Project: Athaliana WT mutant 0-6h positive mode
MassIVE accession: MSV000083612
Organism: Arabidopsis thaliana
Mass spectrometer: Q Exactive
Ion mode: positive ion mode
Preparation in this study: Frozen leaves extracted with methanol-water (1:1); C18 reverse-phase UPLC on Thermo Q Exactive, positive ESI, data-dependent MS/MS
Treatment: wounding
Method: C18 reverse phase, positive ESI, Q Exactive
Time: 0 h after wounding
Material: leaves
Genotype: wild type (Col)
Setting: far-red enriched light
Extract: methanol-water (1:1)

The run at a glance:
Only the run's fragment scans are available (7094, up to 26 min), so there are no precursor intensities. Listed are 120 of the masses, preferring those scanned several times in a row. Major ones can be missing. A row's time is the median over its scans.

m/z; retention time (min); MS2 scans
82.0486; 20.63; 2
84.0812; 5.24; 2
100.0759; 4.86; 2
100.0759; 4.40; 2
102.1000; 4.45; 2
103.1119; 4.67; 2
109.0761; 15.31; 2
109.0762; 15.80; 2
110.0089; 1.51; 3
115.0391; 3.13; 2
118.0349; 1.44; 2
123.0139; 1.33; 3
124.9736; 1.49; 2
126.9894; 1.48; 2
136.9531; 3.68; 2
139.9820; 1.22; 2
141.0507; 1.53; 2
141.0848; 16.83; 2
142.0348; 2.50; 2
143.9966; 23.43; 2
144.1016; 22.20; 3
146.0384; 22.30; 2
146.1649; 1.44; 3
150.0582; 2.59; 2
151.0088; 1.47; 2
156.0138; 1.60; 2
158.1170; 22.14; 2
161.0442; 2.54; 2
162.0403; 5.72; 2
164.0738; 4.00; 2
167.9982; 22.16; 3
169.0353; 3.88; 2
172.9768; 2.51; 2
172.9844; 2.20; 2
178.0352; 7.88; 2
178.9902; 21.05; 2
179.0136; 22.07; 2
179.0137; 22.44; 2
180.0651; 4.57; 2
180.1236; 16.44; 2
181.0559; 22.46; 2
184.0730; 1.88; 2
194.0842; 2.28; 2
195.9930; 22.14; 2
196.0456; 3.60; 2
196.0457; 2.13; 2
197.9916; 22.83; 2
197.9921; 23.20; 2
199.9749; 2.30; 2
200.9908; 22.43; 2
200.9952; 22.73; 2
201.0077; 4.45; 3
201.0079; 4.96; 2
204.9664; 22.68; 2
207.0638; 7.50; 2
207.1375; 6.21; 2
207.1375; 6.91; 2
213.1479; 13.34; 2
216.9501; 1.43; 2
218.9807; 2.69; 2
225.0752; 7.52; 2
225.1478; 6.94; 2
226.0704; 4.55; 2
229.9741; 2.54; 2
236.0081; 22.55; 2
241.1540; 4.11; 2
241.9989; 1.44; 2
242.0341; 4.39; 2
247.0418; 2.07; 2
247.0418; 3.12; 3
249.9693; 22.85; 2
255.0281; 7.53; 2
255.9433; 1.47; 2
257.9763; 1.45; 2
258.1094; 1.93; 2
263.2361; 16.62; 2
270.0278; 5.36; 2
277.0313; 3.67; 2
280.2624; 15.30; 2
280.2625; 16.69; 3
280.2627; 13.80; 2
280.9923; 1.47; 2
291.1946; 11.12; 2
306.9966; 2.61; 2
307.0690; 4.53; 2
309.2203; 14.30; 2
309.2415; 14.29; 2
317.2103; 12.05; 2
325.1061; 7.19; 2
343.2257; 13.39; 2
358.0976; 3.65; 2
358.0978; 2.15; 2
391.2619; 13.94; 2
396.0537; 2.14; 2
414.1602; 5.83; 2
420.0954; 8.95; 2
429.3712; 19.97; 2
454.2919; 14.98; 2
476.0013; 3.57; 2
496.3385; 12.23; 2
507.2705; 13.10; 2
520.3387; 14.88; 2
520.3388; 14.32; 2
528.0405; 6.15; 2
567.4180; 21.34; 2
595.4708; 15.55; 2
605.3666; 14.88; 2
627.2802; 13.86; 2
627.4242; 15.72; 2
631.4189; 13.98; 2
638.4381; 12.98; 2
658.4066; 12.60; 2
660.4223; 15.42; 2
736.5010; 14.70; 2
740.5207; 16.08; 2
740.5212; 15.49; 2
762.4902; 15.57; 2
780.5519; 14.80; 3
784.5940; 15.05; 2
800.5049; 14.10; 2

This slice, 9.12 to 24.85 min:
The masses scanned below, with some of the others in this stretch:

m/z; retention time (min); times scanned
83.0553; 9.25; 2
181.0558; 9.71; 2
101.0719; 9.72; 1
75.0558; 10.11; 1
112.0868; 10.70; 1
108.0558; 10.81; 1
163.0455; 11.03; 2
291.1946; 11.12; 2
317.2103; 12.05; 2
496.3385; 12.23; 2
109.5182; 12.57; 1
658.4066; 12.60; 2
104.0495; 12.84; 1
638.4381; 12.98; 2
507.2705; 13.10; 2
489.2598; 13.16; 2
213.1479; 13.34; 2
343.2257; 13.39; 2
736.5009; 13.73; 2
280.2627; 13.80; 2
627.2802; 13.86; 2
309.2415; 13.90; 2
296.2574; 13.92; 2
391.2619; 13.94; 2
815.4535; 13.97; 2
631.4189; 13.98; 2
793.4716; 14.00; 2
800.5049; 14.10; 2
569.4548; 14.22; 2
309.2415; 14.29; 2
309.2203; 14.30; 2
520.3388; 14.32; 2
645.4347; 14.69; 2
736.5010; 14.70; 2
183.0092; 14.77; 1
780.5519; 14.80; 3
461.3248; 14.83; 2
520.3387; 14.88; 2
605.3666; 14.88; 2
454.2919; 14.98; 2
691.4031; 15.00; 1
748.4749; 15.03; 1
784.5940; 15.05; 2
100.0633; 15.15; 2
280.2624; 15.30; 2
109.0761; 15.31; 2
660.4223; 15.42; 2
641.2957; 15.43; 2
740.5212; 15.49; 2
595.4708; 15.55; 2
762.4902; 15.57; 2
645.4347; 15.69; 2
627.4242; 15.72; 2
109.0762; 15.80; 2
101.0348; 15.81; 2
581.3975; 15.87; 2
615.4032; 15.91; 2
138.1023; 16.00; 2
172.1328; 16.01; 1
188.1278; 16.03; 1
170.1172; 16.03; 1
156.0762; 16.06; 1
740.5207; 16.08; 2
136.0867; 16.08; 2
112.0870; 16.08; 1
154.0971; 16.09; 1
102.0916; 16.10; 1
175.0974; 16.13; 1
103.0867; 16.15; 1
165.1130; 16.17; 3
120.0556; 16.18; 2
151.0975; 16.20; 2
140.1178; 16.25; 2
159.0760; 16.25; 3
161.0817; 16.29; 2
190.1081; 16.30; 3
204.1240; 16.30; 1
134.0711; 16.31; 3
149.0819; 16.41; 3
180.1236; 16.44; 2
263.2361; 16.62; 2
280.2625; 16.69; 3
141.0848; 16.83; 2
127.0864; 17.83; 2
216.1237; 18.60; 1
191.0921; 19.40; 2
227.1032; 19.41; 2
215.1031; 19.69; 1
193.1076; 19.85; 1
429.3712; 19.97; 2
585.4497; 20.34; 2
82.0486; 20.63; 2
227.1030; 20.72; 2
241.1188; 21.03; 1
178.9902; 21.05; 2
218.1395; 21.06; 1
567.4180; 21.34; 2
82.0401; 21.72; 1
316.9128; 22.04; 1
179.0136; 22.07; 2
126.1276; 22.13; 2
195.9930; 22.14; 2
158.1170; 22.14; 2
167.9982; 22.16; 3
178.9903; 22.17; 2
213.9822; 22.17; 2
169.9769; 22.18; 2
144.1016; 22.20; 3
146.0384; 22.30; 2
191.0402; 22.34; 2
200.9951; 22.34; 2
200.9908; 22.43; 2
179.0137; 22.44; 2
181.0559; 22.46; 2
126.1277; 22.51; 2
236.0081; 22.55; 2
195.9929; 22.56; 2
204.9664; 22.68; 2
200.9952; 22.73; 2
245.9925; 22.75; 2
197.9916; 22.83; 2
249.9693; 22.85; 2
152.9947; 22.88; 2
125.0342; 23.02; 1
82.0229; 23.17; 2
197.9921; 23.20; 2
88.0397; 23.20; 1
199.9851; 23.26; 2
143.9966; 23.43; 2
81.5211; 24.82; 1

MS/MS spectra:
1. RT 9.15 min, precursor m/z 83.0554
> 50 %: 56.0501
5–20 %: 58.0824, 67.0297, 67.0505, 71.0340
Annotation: Formula: undetermined. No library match.

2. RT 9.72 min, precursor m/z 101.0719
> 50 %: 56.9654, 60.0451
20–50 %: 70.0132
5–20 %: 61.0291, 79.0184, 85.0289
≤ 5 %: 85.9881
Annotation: By mass alone: 60.0451 C2H6NO+. Formula: undetermined. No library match.

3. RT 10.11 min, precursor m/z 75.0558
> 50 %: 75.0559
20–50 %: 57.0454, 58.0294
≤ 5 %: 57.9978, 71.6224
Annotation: Ion formula probably C2H7N2O+.
Fragment ions: m/z 57.0454 C2H5N2+ | m/z 58.0294 C2H4NO+ | m/z 75.0559 C2H7N2O+ (precursor)

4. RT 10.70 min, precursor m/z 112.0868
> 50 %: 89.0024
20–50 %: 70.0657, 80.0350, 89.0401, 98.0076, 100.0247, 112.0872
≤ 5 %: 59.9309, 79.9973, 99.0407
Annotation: Ion formula probably C5H10N3+. The call may need more than this one scan. Some main peaks are unassigned, so the spectrum may be mixed.

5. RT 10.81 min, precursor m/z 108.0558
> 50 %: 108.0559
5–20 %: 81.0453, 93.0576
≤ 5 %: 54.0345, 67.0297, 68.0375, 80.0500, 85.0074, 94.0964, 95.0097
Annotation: Ion formula probably C5H6N3+.

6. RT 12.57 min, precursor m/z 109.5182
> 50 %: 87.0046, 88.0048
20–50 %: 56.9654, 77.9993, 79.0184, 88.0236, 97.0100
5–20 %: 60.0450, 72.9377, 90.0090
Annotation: Formula: undetermined. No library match.

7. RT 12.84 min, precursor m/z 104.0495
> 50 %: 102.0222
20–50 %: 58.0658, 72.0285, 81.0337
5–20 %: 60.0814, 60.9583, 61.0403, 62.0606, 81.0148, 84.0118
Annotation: Formula: undetermined. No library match.

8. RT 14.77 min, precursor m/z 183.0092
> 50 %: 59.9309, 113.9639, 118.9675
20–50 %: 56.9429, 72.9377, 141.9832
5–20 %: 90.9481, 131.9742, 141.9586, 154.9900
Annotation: Likely inorganic or metal-containing ion.

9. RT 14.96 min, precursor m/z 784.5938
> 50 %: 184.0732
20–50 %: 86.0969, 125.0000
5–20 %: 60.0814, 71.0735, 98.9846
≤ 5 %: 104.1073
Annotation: By mass alone: 86.0969 C5H12N+, 60.0814 C3H10N+. Formula: undetermined. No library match.

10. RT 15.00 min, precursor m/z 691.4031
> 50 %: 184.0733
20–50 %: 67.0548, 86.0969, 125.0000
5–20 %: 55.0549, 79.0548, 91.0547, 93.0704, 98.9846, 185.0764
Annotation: By mass alone: 93.0704 C7H9+, 91.0547 C7H7+, 86.0969 C5H12N+, 79.0548 C6H7+, 67.0548 C5H7+, 55.0549 C4H7+. Possible markers: 91.0547 (benzyl or tropylium). Formula: undetermined. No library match.

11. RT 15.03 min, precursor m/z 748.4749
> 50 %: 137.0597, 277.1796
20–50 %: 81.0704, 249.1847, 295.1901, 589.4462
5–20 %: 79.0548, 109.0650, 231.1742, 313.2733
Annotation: Ion formula probably C38H71NO11P+.
Fragment ions: m/z 79.0548 C6H7+ | m/z 81.0704 C6H9+ | m/z 109.0650 C7H9O+ | m/z 137.0597 C8H9O2+ | m/z 231.1742 C16H23O+ | m/z 249.1847 C16H25O2+ | m/z 277.1796 C17H25O3+ | m/z 295.1901 C17H27O4+ | m/z 589.4462 C36H61O6+

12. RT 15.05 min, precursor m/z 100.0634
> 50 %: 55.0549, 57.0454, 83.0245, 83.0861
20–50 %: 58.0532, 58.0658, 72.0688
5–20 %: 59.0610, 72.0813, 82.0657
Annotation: Precursor loses CO to 72.0688, C2H2O to 58.0532. By mass alone: 59.0610 C2H7N2+, 58.0658 C3H8N+, 57.0454 C2H5N2+, 55.0549 C4H7+. Formula: undetermined. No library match.

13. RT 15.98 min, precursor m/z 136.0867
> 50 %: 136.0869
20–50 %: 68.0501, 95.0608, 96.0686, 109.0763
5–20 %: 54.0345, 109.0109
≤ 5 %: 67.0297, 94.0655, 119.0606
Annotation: Ion formula C7H10N3+; adduct and structure open.
Fragment ions: m/z 54.0345 C3H4N+ | m/z 67.0297 C3H3N2+ | m/z 68.0501 C4H6N+ | m/z 94.0655 C6H8N+ | m/z 95.0608 C5H7N2+ | m/z 109.0763 C6H9N2+ | m/z 119.0606 C7H7N2+ | m/z 136.0869 C7H10N3+ (precursor)

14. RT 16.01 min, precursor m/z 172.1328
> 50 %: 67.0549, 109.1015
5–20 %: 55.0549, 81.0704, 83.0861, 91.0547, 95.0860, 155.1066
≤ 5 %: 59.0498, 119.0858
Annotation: Ion formula C9H18NO2+; adduct and structure open.
Fragment ions: m/z 55.0549 C4H7+ | m/z 67.0549 C5H7+ | m/z 81.0704 C6H9+ | m/z 83.0861 C6H11+ | m/z 91.0547 C7H7+ | m/z 95.0860 C7H11+ | m/z 109.1015 C8H13+ | m/z 119.0858 C9H11+ | m/z 155.1066 C9H15O2+

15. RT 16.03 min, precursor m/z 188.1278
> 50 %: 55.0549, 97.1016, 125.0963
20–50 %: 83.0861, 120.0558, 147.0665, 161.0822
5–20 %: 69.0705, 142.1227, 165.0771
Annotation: Ion formula C9H18NO3+; adduct and structure open.
Fragment ions: m/z 55.0549 C4H7+ | m/z 69.0705 C5H9+ | m/z 83.0861 C6H11+ | m/z 97.1016 C7H13+ | m/z 125.0963 C8H13O+ | m/z 142.1227 C8H16NO+

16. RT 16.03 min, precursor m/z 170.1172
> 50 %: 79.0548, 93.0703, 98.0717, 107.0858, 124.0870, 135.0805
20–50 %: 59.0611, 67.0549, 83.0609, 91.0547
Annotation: Ion formula probably C9H16NO2+.
Fragment ions: m/z 67.0549 C5H7+ | m/z 79.0548 C6H7+ | m/z 91.0547 C7H7+ | m/z 93.0703 C7H9+ | m/z 107.0858 C8H11+ | m/z 135.0805 C9H11O+

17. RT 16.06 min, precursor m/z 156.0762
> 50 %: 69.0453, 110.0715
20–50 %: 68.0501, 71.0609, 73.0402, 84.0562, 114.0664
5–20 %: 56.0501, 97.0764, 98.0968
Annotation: C6H10N3O2+; most likely C6H9N3O2 as [M+H]+. No structure assigned.
Possible structures for C6H9N3O2 [M+H]+ (probability): histidine, NC(Cc1c[nH]cn1)C(=O)O (13%) | 3-(1-Pyrazolyl)-alanine, NC(Cn1cccn1)C(=O)O (7%) | 2-(pyrazol-1-ylamino)propanoic acid, CC(Nn1cccn1)C(=O)O (7%) | other (73%)
Fragment ions: m/z 56.0501 C3H6N+ | m/z 68.0501 C4H6N+ | m/z 69.0453 C3H5N2+ | m/z 71.0609 C3H7N2+ | m/z 73.0402 C2H5N2O+ | m/z 84.0562 C3H6N3+ | m/z 97.0764 C5H9N2+ | m/z 110.0715 C5H8N3+ | m/z 114.0664 C4H8N3O+

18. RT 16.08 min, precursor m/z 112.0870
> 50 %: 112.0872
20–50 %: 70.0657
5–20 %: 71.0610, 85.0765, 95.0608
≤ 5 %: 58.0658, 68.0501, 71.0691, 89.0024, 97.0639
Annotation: Ion formula C5H10N3+; adduct and structure open.
Fragment ions: m/z 58.0658 C3H8N+ | m/z 68.0501 C4H6N+ | m/z 70.0657 C4H8N+ | m/z 71.0610 C3H7N2+ | m/z 85.0765 C4H9N2+ | m/z 95.0608 C5H7N2+ | m/z 112.0872 C5H10N3+ (precursor)

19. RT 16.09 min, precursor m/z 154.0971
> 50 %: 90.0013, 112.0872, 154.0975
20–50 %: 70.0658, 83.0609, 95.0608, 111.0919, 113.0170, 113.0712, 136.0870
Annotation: Ion formula C7H12N3O+; adduct and structure open.
Fragment ions: m/z 70.0658 C4H8N+ | m/z 83.0609 C4H7N2+ | m/z 95.0608 C5H7N2+ | m/z 111.0919 C6H11N2+ | m/z 112.0872 C5H10N3+ | m/z 113.0712 C5H9N2O+ | m/z 136.0870 C7H10N3+ | m/z 154.0975 C7H12N3O+ (precursor)

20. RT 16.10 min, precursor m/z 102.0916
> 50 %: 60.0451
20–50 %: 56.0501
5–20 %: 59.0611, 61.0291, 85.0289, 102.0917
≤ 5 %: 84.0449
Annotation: Ion formula C5H12NO+; adduct and structure open.
Fragment ions: m/z 56.0501 C3H6N+ | m/z 60.0451 C2H6NO+ | m/z 102.0917 C5H12NO+ (precursor)

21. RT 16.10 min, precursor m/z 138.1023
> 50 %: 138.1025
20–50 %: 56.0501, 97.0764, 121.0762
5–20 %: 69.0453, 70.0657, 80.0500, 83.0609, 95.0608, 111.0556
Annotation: Ion formula C7H12N3+; adduct and structure open.
Fragment ions: m/z 56.0501 C3H6N+ | m/z 69.0453 C3H5N2+ | m/z 70.0657 C4H8N+ | m/z 80.0500 C5H6N+ | m/z 83.0609 C4H7N2+ | m/z 95.0608 C5H7N2+ | m/z 97.0764 C5H9N2+ | m/z 121.0762 C7H9N2+ | m/z 138.1025 C7H12N3+ (precursor)

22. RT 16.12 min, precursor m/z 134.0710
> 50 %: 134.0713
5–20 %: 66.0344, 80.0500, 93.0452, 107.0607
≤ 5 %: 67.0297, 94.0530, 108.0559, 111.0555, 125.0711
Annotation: Ion formula C7H8N3+; adduct and structure open. May be an in-source fragment.
Fragment ions: m/z 66.0344 C4H4N+ | m/z 67.0297 C3H3N2+ | m/z 80.0500 C5H6N+ | m/z 93.0452 C5H5N2+ | m/z 94.0530 C5H6N2+• | m/z 107.0607 C6H7N2+ | m/z 108.0559 C5H6N3+ | m/z 134.0713 C7H8N3+ (precursor)

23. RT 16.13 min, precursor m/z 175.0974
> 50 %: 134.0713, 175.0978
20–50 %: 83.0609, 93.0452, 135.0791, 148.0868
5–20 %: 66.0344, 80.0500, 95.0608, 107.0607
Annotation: Ion formula C9H11N4+; adduct and structure open.
Fragment ions: m/z 66.0344 C4H4N+ | m/z 80.0500 C5H6N+ | m/z 83.0609 C4H7N2+ | m/z 93.0452 C5H5N2+ | m/z 95.0608 C5H7N2+ | m/z 107.0607 C6H7N2+ | m/z 134.0713 C7H8N3+ | m/z 135.0791 C7H9N3+• | m/z 148.0868 C8H10N3+ | m/z 175.0978 C9H11N4+ (precursor)

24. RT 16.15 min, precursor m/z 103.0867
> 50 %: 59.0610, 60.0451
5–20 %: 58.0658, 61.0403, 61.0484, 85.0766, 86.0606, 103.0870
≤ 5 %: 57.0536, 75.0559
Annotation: C4H11N2O+; most likely C4H10N2O as [M+H]+. No structure assigned.
Possible structures for C4H10N2O [M+H]+ (probability): 2,5-dimethyl-1,3,4-oxadiazolidine, CC1NNC(C)O1 (9%) | 3,5-dimethyl-1,2,4-oxadiazolidine, CC1NOC(C)N1 (3%) | other (88%)
Fragment ions: m/z 58.0658 C3H8N+ | m/z 59.0610 C2H7N2+ | m/z 60.0451 C2H6NO+ | m/z 85.0766 C4H9N2+ | m/z 86.0606 C4H8NO+ | m/z 103.0870 C4H11N2O+ (precursor)

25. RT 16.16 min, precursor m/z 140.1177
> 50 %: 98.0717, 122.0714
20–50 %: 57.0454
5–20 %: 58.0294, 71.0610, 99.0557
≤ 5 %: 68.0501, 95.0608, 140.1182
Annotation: Ion formula C7H14N3+; adduct and structure open.
Fragment ions: m/z 57.0454 C2H5N2+ | m/z 71.0610 C3H7N2+ | m/z 95.0608 C5H7N2+ | m/z 98.0717 C4H8N3+ | m/z 140.1182 C7H14N3+ (precursor)

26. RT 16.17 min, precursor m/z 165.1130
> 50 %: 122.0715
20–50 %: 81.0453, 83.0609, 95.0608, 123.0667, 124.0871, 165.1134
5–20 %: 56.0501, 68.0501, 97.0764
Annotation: Ion formula C8H13N4+; adduct and structure open.
Fragment ions: m/z 56.0501 C3H6N+ | m/z 68.0501 C4H6N+ | m/z 81.0453 C4H5N2+ | m/z 83.0609 C4H7N2+ | m/z 95.0608 C5H7N2+ | m/z 97.0764 C5H9N2+ | m/z 122.0715 C6H8N3+ | m/z 123.0667 C5H7N4+ | m/z 124.0871 C6H10N3+ | m/z 165.1134 C8H13N4+ (precursor)

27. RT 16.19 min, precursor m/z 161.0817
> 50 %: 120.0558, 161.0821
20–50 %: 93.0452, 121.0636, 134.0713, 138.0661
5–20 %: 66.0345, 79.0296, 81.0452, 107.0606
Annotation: Ion formula C8H9N4+; adduct and structure open.
Fragment ions: m/z 66.0345 C4H4N+ | m/z 79.0296 C4H3N2+ | m/z 81.0452 C4H5N2+ | m/z 93.0452 C5H5N2+ | m/z 107.0606 C6H7N2+ | m/z 120.0558 C6H6N3+ | m/z 121.0636 C6H7N3+• | m/z 134.0713 C7H8N3+ | m/z 161.0821 C8H9N4+ (precursor)

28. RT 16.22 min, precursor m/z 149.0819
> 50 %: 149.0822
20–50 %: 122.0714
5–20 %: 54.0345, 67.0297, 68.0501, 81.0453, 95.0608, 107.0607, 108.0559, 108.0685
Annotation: Ion formula C7H9N4+; adduct and structure open.
Fragment ions: m/z 54.0345 C3H4N+ | m/z 67.0297 C3H3N2+ | m/z 68.0501 C4H6N+ | m/z 81.0453 C4H5N2+ | m/z 95.0608 C5H7N2+ | m/z 107.0607 C6H7N2+ | m/z 108.0559 C5H6N3+ | m/z 108.0685 C6H8N2+• | m/z 122.0714 C6H8N3+ | m/z 149.0822 C7H9N4+ (precursor)

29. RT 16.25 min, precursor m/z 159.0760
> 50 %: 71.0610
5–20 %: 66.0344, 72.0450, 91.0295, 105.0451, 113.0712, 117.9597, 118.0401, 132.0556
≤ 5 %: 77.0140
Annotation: C6H11N2O3+; most likely C6H10N2O3 as [M+H]+. No structure assigned. Class: Carboxylic acids and derivatives.
Fragment ions: m/z 66.0344 C4H4N+ | m/z 71.0610 C3H7N2+ | m/z 72.0450 C3H6NO+ | m/z 91.0295 C5H3N2+ | m/z 105.0451 C6H5N2+ | m/z 113.0712 C5H9N2O+

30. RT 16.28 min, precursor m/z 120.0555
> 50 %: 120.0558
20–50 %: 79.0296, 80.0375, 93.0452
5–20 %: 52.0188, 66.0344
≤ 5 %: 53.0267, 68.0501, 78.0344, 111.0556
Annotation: Ion formula C6H6N3+; adduct and structure open.
Fragment ions: m/z 52.0188 C3H2N+ | m/z 66.0344 C4H4N+ | m/z 78.0344 C5H4N+ | m/z 79.0296 C4H3N2+ | m/z 80.0375 C4H4N2+• | m/z 93.0452 C5H5N2+ | m/z 120.0558 C6H6N3+ (precursor)

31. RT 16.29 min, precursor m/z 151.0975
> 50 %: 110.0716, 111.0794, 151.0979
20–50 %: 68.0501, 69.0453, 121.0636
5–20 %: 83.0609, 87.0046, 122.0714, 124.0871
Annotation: Ion formula C7H11N4+; adduct and structure open.
Fragment ions: m/z 68.0501 C4H6N+ | m/z 69.0453 C3H5N2+ | m/z 83.0609 C4H7N2+ | m/z 110.0716 C5H8N3+ | m/z 121.0636 C6H7N3+• | m/z 122.0714 C6H8N3+ | m/z 124.0871 C6H10N3+ | m/z 151.0979 C7H11N4+ (precursor)

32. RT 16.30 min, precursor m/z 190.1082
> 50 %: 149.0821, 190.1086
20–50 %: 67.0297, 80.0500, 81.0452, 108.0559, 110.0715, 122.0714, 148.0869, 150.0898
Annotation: Ion formula C9H12N5+; adduct and structure open.
Fragment ions: m/z 67.0297 C3H3N2+ | m/z 80.0500 C5H6N+ | m/z 81.0452 C4H5N2+ | m/z 108.0559 C5H6N3+ | m/z 110.0715 C5H8N3+ | m/z 122.0714 C6H8N3+ | m/z 148.0869 C8H10N3+ | m/z 149.0821 C7H9N4+ | m/z 150.0898 C7H10N4+• | m/z 190.1086 C9H12N5+ (precursor)

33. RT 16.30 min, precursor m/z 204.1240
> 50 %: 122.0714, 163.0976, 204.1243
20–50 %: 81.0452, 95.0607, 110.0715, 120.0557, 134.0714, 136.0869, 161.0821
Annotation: Ion formula C10H14N5+; adduct and structure open.
Fragment ions: m/z 81.0452 C4H5N2+ | m/z 95.0607 C5H7N2+ | m/z 110.0715 C5H8N3+ | m/z 120.0557 C6H6N3+ | m/z 122.0714 C6H8N3+ | m/z 134.0714 C7H8N3+ | m/z 136.0869 C7H10N3+ | m/z 161.0821 C8H9N4+ | m/z 163.0976 C8H11N4+ | m/z 204.1243 C10H14N5+ (precursor)

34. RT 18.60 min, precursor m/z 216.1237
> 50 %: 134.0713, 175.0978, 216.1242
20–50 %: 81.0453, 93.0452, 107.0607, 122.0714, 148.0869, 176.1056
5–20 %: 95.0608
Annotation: Ion formula C11H14N5+; adduct and structure open. This scan alone may not settle the call.
Fragment ions: m/z 81.0453 C4H5N2+ | m/z 93.0452 C5H5N2+ | m/z 95.0608 C5H7N2+ | m/z 107.0607 C6H7N2+ | m/z 122.0714 C6H8N3+ | m/z 134.0713 C7H8N3+ | m/z 148.0869 C8H10N3+ | m/z 175.0978 C9H11N4+ | m/z 176.1056 C9H12N4+• | m/z 216.1242 C11H14N5+ (precursor)

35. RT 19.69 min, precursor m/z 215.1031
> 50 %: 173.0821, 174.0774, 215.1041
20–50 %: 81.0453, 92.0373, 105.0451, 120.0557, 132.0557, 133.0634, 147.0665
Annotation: Ion formula probably C10H11N6+. Another ion of the same compound would help confirm this.
Fragment ions: m/z 81.0453 C4H5N2+ | m/z 92.0373 C5H4N2+• | m/z 105.0451 C6H5N2+ | m/z 120.0557 C6H6N3+ | m/z 132.0557 C7H6N3+ | m/z 133.0634 C7H7N3+• | m/z 147.0665 C7H7N4+ | m/z 173.0821 C9H9N4+ | m/z 174.0774 C8H8N5+ | m/z 215.1041 C10H11N6+ (precursor)

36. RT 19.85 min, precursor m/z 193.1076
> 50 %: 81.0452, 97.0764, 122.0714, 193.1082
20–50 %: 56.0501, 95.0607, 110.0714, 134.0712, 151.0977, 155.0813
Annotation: Ion formula probably C9H13N4O+. Another ion of the same compound would help confirm this.
Fragment ions: m/z 56.0501 C3H6N+ | m/z 81.0452 C4H5N2+ | m/z 95.0607 C5H7N2+ | m/z 97.0764 C5H9N2+ | m/z 110.0714 C5H8N3+ | m/z 122.0714 C6H8N3+ | m/z 134.0712 C7H8N3+ | m/z 151.0977 C7H11N4+ | m/z 193.1082 C9H13N4O+ (precursor)

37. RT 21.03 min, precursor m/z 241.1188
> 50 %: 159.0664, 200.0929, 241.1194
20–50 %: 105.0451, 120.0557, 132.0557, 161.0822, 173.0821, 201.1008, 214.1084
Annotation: Ion formula C12H13N6+; adduct and structure open. Another ion of the same compound would help confirm this.
Fragment ions: m/z 105.0451 C6H5N2+ | m/z 120.0557 C6H6N3+ | m/z 132.0557 C7H6N3+ | m/z 159.0664 C8H7N4+ | m/z 161.0822 C8H9N4+ | m/z 173.0821 C9H9N4+ | m/z 200.0929 C10H10N5+ | m/z 201.1008 C10H11N5+• | m/z 214.1084 C11H12N5+ | m/z 241.1194 C12H13N6+ (precursor)

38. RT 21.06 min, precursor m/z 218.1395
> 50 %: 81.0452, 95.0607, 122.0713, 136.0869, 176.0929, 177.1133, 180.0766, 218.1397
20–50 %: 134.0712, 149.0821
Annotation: Ion formula C11H16N5+; adduct and structure open. Another ion of the same compound would help confirm this.
Fragment ions: m/z 81.0452 C4H5N2+ | m/z 95.0607 C5H7N2+ | m/z 122.0713 C6H8N3+ | m/z 134.0712 C7H8N3+ | m/z 136.0869 C7H10N3+ | m/z 149.0821 C7H9N4+ | m/z 176.0929 C8H10N5+ | m/z 218.1397 C11H16N5+ (precursor)

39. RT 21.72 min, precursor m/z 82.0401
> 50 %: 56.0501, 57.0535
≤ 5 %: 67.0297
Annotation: Ion formula probably C3H4N3+. May be an in-source fragment. Some main peaks are unassigned, so the spectrum may be mixed.

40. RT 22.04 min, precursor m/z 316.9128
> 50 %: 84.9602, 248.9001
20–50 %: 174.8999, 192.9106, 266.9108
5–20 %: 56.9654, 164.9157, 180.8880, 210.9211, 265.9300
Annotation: Likely inorganic or metal-containing ion.

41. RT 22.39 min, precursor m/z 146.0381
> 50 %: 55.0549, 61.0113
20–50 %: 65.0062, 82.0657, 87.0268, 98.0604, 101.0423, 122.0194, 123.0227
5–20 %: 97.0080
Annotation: By mass alone: 98.0604 C5H8NO+, 82.0657 C5H8N+, 55.0549 C4H7+. Formula: undetermined. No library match.

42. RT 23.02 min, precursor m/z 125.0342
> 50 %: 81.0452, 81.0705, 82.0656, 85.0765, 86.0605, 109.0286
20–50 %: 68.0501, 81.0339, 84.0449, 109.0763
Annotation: C5H5N2O2+; most likely C5H4N2O2 as [M+H]+. No structure assigned. Some main peaks are unassigned, so the spectrum may be mixed.

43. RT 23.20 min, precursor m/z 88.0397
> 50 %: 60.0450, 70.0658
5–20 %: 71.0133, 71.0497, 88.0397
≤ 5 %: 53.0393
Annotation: C3H6NO2+; most likely C3H5NO2 as [M+H]+. No structure assigned.
Possible structures for C3H5NO2 [M+H]+ (probability): Dehydroalanine, C=C(N)C(=O)O (14%) | 2-Oxazolidinone, O=C1NCCO1 (14%) | Pyruvamide, CC(=O)C(N)=O (12%) | 2-iminiopropanoate, CC(=N)C(=O)O (6%) | 3-hydroxy-3-methylaziridin-2-one, CC1(O)NC1=O (3%) | other (51%)
Fragment ions: m/z 60.0450 C2H6NO+ | m/z 71.0133 C3H3O2+ | m/z 88.0397 C3H6NO2+ (precursor)

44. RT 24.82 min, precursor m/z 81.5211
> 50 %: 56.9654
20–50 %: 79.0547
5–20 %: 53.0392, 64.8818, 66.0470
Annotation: Formula: undetermined. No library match.

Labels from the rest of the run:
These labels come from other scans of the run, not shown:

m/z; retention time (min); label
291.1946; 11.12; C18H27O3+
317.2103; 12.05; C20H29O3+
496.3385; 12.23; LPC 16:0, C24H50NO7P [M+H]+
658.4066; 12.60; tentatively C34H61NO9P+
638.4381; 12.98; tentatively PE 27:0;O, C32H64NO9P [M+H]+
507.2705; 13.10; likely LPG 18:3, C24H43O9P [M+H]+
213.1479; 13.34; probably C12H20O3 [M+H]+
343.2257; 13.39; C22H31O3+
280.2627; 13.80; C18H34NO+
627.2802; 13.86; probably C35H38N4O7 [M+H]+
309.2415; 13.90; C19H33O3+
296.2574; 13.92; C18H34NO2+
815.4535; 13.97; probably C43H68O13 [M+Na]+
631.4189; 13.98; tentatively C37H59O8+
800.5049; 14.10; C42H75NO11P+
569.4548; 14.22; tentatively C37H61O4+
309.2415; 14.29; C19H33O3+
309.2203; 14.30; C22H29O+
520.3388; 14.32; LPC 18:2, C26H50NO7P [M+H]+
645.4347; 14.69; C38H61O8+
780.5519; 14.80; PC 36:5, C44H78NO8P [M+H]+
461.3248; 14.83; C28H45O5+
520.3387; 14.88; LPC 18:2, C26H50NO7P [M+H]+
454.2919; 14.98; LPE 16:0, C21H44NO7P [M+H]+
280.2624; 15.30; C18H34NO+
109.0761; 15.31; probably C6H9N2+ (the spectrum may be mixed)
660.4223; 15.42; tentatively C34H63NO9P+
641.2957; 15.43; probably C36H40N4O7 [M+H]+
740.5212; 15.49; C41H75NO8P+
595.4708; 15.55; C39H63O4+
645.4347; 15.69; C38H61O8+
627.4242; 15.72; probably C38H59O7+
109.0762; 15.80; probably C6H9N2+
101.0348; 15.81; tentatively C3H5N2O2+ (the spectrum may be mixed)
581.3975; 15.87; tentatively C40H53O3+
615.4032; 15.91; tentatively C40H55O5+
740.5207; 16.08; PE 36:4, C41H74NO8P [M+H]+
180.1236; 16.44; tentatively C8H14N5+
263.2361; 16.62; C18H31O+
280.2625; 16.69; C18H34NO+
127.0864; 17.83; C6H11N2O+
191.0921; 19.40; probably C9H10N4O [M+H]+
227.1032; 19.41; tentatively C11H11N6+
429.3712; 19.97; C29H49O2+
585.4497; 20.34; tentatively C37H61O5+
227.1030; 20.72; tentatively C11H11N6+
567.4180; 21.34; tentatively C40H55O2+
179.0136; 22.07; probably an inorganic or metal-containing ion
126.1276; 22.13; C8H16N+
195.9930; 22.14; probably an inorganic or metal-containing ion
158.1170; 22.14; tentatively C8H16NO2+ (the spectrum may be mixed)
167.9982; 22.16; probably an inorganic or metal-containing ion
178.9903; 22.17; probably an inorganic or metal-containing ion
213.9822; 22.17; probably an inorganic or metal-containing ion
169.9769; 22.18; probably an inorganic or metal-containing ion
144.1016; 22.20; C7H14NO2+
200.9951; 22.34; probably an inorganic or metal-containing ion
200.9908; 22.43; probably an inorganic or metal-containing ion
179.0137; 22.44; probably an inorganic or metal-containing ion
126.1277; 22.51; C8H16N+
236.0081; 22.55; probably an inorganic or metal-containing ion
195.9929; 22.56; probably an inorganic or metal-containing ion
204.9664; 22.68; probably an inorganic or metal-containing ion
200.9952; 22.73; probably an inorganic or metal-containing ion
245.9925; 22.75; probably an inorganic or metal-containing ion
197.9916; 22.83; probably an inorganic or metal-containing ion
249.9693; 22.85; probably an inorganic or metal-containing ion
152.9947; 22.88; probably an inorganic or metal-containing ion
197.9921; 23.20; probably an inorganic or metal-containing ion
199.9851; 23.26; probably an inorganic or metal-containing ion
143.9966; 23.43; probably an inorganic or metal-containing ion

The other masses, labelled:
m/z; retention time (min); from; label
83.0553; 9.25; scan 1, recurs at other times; unassigned (perhaps background, or a peak's tail)
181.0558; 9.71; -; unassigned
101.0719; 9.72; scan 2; unassigned
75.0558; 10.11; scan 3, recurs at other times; tentatively C2H7N2O+ (perhaps background, or a peak's tail)
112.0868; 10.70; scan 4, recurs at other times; tentatively C5H10N3+ (the spectrum may be mixed) (perhaps background, or a peak's tail)
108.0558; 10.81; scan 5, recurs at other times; tentatively C5H6N3+ (perhaps background, or a peak's tail)
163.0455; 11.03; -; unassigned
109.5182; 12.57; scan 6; unassigned
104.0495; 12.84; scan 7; unassigned
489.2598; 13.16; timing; probably [M+H-H2O]+ of the molecule that gives 507.2705 (likely LPG 18:3)
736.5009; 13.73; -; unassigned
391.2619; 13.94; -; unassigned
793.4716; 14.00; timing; probably [M+H]+ of the molecule that gives 815.4535 (C43H68O13)
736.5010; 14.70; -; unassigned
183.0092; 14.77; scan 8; probably an inorganic or metal-containing ion
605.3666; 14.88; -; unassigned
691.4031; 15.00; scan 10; unassigned
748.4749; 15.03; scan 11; tentatively C38H71NO11P+
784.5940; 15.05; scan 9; unassigned
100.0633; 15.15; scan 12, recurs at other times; unassigned (perhaps background, or a peak's tail)
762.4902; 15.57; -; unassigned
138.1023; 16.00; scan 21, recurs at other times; C7H12N3+ (perhaps background, or a peak's tail)
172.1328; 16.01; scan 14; C9H18NO2+
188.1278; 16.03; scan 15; C9H18NO3+
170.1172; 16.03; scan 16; tentatively C9H16NO2+
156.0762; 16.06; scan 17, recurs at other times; probably C6H9N3O2 [M+H]+ (perhaps background, or a peak's tail)
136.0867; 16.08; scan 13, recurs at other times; C7H10N3+ (perhaps background, or a peak's tail)
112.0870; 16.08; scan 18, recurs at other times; C5H10N3+ (perhaps background, or a peak's tail)
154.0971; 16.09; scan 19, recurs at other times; C7H12N3O+ (perhaps background, or a peak's tail)
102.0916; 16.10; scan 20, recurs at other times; C5H12NO+ (perhaps background, or a peak's tail)
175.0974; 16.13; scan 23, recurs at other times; C9H11N4+ (perhaps background, or a peak's tail)
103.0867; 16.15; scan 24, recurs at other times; probably C4H10N2O [M+H]+ (perhaps background, or a peak's tail)
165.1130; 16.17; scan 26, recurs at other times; C8H13N4+ (perhaps background, or a peak's tail)
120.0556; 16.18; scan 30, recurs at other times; C6H6N3+ (perhaps background, or a peak's tail)
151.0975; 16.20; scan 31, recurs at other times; C7H11N4+ (perhaps background, or a peak's tail)
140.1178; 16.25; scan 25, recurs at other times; C7H14N3+ (perhaps background, or a peak's tail)
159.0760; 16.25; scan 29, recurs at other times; probably C6H10N2O3 [M+H]+ (perhaps background, or a peak's tail)
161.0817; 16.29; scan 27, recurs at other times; C8H9N4+ (perhaps background, or a peak's tail)
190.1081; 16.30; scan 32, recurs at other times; C9H12N5+ (perhaps background, or a peak's tail)
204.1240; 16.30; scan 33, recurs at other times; C10H14N5+ (perhaps background, or a peak's tail)
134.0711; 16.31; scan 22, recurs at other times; C7H8N3+ (perhaps background, or a peak's tail)
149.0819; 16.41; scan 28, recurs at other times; C7H9N4+ (perhaps background, or a peak's tail)
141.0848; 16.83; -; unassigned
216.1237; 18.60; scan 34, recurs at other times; probably C11H14N5+ (perhaps background, or a peak's tail)
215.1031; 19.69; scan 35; tentatively C10H11N6+
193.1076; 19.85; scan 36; tentatively C9H13N4O+
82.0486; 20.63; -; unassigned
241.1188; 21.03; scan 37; probably C12H13N6+
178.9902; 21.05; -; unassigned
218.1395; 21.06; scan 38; probably C11H16N5+
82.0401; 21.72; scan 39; tentatively C3H4N3+ (the spectrum may be mixed)
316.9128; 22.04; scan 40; probably an inorganic or metal-containing ion
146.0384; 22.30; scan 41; unassigned
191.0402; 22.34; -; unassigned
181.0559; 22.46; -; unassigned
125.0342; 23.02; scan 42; probably C5H4N2O2 [M+H]+ (the spectrum may be mixed)
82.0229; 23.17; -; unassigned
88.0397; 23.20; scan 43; probably C3H5NO2 [M+H]+
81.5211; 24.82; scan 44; unassigned

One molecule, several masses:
- At 13.10 min, 2 masses probably come from one molecule, likely LPG 18:3 (C24H43O9P): 507.2705 [M+H]+ and 489.2598 [M+H-H2O]+.
- At 13.97 min, 2 masses probably come from one molecule, C43H68O13: 815.4535 [M+Na]+ and 793.4716 [M+H]+.